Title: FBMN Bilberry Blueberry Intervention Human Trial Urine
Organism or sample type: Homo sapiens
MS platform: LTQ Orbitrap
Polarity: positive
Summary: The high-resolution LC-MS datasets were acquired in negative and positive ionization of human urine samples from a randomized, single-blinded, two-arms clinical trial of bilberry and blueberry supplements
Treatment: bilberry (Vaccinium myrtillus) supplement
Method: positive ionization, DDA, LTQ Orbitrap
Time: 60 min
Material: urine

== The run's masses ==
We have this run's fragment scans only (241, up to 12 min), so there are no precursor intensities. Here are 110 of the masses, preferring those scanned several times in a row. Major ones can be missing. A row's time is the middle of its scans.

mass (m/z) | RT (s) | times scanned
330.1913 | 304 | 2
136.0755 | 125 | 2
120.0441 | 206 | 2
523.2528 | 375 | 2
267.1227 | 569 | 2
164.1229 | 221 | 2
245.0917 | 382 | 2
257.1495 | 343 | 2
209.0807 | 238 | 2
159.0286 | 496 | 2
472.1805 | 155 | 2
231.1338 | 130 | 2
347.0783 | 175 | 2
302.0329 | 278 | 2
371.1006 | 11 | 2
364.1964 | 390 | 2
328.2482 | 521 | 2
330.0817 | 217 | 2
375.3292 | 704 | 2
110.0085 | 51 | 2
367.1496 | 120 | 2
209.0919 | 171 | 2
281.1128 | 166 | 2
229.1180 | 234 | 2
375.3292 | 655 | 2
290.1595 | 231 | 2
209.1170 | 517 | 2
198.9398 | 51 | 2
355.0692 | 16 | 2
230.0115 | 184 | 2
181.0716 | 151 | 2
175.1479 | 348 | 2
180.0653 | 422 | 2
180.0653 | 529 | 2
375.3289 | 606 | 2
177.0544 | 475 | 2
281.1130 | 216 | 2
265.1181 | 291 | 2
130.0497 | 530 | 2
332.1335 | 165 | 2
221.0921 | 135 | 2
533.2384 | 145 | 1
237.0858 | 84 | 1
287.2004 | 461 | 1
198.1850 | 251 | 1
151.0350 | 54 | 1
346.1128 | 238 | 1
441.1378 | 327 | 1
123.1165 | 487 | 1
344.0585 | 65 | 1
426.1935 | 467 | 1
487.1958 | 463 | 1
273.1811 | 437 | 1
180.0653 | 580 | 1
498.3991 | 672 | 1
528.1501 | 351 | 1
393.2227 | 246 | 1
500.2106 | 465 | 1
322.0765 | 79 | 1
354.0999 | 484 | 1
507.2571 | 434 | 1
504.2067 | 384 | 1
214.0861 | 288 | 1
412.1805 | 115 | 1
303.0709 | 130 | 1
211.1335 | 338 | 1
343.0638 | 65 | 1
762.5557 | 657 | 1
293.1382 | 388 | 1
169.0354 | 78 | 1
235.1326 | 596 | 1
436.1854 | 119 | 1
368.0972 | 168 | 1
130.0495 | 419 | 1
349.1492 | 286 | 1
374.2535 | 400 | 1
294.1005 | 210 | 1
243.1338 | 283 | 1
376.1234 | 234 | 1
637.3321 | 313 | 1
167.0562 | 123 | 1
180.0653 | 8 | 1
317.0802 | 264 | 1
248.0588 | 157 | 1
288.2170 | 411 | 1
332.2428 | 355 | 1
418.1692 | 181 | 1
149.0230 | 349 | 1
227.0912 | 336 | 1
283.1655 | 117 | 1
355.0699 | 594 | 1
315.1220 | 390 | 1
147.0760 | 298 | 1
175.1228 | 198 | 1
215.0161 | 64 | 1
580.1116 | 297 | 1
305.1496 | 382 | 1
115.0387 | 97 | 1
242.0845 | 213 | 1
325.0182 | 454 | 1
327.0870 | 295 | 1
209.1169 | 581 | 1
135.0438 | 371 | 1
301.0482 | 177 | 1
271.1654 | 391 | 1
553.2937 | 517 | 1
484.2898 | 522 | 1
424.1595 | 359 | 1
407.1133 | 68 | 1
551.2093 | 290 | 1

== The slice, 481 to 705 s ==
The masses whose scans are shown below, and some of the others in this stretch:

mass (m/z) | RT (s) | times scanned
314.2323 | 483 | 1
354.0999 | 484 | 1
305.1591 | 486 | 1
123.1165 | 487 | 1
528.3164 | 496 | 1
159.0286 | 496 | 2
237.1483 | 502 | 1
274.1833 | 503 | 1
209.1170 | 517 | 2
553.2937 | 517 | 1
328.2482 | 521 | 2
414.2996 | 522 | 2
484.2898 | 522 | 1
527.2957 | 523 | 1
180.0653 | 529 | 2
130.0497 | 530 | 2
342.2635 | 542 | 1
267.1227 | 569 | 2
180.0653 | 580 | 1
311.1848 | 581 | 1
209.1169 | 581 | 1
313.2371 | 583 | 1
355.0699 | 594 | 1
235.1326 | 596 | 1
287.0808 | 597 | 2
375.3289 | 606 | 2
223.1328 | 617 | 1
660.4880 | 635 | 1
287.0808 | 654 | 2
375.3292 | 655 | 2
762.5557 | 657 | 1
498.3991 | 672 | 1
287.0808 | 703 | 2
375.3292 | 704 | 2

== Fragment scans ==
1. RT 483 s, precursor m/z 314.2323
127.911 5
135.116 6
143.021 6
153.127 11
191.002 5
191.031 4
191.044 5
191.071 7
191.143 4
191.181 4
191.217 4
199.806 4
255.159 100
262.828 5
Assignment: The ion is C17H32NO4+. (p = 0.97).
Assigned peaks:
- 135.116 C10H15+
- 153.127 C10H17O+
- 255.159 C14H23O4+

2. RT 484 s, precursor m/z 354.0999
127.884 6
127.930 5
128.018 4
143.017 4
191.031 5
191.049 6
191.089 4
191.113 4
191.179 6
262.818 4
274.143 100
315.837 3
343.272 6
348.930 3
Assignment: Ion formula probably C16H20NO6S+. (p = 0.50).
Assigned peaks:
- 128.018 CH6NO6+
- 191.089 C12H15S+
- 274.143 C16H20NO3+

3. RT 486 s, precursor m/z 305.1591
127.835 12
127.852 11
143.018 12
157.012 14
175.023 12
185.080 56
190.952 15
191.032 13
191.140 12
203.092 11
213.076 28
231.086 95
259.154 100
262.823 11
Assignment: The ion is C14H25O7+. (p = 0.97).
Assigned peaks:
- 157.012 C6H5O5+
- 175.023 C6H7O6+
- 185.080 C9H13O4+
- 203.092 C9H15O5+
- 231.086 C10H15O6+
- 259.154 C13H23O5+

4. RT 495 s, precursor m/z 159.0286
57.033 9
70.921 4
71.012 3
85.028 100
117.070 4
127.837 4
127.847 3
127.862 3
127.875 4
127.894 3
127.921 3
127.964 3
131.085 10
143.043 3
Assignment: The ion is C6H7O5+. A better scan would help confirm this. (p = 0.97).
Assigned peaks:
- 57.033 C3H5O+
- 85.028 C4H5O2+

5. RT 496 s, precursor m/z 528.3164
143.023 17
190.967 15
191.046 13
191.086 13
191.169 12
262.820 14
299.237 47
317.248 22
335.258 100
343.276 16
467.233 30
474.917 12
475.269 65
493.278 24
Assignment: C27H46NO9+; most likely C27H42O9 as [M+NH4]+. No structure assigned. (p = 0.73).
Assigned peaks:
- 191.086 C15H11+
- 299.237 C21H31O+
- 317.248 C21H33O2+
- 335.258 C21H35O3+
- 475.269 C27H39O7+
- 493.278 C27H41O8+

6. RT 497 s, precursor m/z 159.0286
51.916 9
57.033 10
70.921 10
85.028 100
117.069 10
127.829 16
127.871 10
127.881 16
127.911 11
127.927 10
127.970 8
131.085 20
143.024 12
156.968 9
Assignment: C6H7O5+; most likely C6H6O5 as [M+H]+. No structure assigned. (p = 0.71).
Assigned peaks:
- 57.033 C3H5O+
- 85.028 C4H5O2+

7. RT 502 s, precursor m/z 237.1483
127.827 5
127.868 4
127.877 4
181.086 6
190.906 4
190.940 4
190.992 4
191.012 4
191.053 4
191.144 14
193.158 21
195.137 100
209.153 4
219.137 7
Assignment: The ion is C14H21O3+. A better scan would help confirm this. (p = 0.97).
Assigned peaks:
- 181.086 C10H13O3+
- 193.158 C13H21O+
- 195.137 C12H19O2+
- 209.153 C13H21O2+
- 219.137 C14H19O2+

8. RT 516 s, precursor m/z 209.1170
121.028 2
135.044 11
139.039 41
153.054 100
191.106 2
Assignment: The ion is C12H17O3+. (p = 1.00).
Assigned peaks:
- 135.044 C8H7O2+
- 139.039 C7H7O3+
- 153.054 C8H9O3+

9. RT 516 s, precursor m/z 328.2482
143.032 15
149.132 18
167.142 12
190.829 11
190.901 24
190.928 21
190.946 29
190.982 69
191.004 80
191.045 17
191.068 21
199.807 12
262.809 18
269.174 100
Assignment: Ion formula probably C18H34NO4+. Some main peaks are unassigned, so the spectrum may be mixed.

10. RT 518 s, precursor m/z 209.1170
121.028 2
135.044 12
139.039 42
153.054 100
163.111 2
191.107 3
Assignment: The ion is C12H17O3+. (p = 1.00).
Assigned peaks:
- 135.044 C8H7O2+
- 139.039 C7H7O3+
- 153.054 C8H9O3+

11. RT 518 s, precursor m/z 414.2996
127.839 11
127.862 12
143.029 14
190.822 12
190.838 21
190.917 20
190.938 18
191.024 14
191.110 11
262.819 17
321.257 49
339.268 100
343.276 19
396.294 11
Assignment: The ion is C26H40NO3+. Some main peaks are unassigned, so the spectrum may be mixed.

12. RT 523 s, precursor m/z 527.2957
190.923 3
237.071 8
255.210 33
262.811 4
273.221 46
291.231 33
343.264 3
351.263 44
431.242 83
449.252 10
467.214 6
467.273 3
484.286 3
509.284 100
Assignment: Losses from the precursor: H2O to 509.284, C6H8O6 to 351.263. Formula candidates: C26H43N2O9+ 0.88. Assuming C26H43N2O9+: fragments: 509.284 C26H41N2O8+, 449.252 C25H37O7+, 431.242 C25H35O6+, 351.263 C20H35N2O3+, 291.231 C19H31O2+, 273.221 C19H29O+, 255.210 C19H27+, 237.071 C7H13N2O7+. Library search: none.

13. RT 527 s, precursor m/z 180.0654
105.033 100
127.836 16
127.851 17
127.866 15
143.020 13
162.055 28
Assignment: Tentatively Hippuric acid, O=C(O)CNC(=O)c1ccccc1 (C9H9NO3, [M+H]+). (p = 0.56).
Structure candidates for C9H9NO3 [M+H]+, most likely first:
- Hippuric acid, O=C(O)CNC(=O)c1ccccc1: 0.56
- other: 0.44
Assigned peaks:
- 105.033 C7H5O+
- 162.055 C9H8NO2+

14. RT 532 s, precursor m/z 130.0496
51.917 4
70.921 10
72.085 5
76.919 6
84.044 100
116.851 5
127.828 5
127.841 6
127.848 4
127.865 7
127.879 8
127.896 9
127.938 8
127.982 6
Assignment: C5H8NO3+; most likely C5H7NO3 as [M+H]+. No structure assigned. (p = 0.82).
Assigned peaks:
- 84.044 C4H6NO+

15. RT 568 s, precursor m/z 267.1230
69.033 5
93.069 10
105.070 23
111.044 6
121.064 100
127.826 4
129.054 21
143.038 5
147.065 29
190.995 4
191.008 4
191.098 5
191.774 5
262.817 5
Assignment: The ion is C14H19O5+. (p = 0.99).
Assigned peaks:
- 69.033 C4H5O+
- 93.069 C7H9+
- 105.070 C8H9+
- 111.044 C6H7O2+
- 121.064 C8H9O+
- 129.054 C6H9O3+
- 147.065 C6H11O4+

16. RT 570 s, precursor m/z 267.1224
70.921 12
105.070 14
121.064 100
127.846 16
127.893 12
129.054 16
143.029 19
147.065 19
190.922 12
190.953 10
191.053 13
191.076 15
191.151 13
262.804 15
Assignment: The ion is C14H19O5+. Some main peaks are unassigned, so the spectrum may be mixed.

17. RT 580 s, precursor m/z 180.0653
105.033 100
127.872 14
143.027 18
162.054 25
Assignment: C9H10NO3+; most likely C9H9NO3 as [M+H]+. No structure assigned. (p = 0.97).
Structure candidates for C9H9NO3 [M+H]+, most likely first:
- Hippuric acid, O=C(O)CNC(=O)c1ccccc1: 0.32
- other: 0.68
Assigned peaks:
- 105.033 C7H5O+
- 162.054 C9H8NO2+

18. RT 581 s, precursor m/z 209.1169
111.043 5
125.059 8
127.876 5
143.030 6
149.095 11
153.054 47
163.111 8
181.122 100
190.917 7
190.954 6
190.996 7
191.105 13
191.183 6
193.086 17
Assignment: The ion is C12H17O3+. (p = 1.00).
Assigned peaks:
- 111.043 C6H7O2+
- 125.059 C7H9O2+
- 149.095 C10H13O+
- 153.054 C8H9O3+
- 163.111 C11H15O+
- 181.122 C11H17O2+
- 193.086 C11H13O3+

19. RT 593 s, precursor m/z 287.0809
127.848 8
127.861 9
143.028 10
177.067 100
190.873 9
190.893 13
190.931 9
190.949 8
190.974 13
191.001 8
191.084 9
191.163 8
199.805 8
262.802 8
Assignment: Ion formula probably C9H21O6P2+. (p = 0.64).
Structure candidates for C9H20O6P2 [M+H]+, most likely first:
- CCC1(COP(C)(=O)OC)COP(C)(=O)OC1: 0.45
- other: 0.55
Assigned peaks:
- 177.067 C7H14O3P+
- 191.001 C6H9O3P2+

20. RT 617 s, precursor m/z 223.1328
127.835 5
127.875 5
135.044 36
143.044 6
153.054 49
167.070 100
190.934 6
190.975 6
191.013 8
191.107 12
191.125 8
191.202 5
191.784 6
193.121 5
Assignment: The ion is C13H19O3+. (p = 0.98).
Assigned peaks:
- 135.044 C8H7O2+
- 153.054 C8H9O3+
- 167.070 C9H11O3+
- 191.107 C12H15O2+
- 193.121 C12H17O2+

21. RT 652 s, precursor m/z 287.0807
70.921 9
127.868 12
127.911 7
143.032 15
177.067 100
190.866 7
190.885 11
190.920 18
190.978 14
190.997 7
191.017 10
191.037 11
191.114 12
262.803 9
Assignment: Ion formula probably C9H21O6P2+. (p = 0.57).
Structure candidates for C9H20O6P2 [M+H]+, most likely first:
- CCC1(COP(C)(=O)OC)COP(C)(=O)OC1: 0.38
- other: 0.62
Assigned peaks:
- 177.067 C7H14O3P+

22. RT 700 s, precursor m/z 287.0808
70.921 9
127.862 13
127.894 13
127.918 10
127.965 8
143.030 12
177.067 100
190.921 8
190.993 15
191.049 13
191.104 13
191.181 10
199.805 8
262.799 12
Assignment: Ion formula probably C9H21O6P2+. A better scan would help confirm this.

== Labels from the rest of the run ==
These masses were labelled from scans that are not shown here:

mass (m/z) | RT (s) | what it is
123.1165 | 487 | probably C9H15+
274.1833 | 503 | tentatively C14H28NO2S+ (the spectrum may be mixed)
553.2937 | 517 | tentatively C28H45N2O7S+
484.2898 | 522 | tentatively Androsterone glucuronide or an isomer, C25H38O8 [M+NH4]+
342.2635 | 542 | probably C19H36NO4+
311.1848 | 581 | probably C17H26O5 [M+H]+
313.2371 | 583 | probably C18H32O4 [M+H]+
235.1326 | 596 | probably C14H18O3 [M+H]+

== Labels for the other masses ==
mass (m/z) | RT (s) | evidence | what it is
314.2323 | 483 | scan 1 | C17H32NO4+
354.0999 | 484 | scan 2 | tentatively C16H20NO6S+
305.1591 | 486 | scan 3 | C14H25O7+
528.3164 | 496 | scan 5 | probably C27H42O9 [M+NH4]+
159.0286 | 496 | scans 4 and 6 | probably C6H6O5 [M+H]+
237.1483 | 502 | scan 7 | probably C14H21O3+
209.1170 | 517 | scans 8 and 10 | C12H17O3+
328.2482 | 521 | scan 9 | tentatively C18H34NO4+ (the spectrum may be mixed)
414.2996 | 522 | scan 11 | probably C26H40NO3+ (the spectrum may be mixed)
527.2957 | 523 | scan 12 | unlabelled
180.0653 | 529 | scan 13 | tentatively Hippuric acid, C9H9NO3 [M+H]+
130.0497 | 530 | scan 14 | probably C5H7NO3 [M+H]+
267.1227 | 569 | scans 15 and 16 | C14H19O5+
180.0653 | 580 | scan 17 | probably C9H9NO3 [M+H]+
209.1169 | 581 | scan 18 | C12H17O3+
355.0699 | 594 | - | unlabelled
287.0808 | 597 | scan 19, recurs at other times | tentatively C9H21O6P2+ (perhaps background, or a peak's tail)
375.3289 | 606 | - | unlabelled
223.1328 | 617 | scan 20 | C13H19O3+
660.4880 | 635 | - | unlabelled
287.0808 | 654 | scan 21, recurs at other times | tentatively C9H21O6P2+ (perhaps background, or a peak's tail)
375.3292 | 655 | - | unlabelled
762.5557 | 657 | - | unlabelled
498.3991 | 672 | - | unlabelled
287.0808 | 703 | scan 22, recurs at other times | tentatively C9H21O6P2+ (perhaps background, or a peak's tail)
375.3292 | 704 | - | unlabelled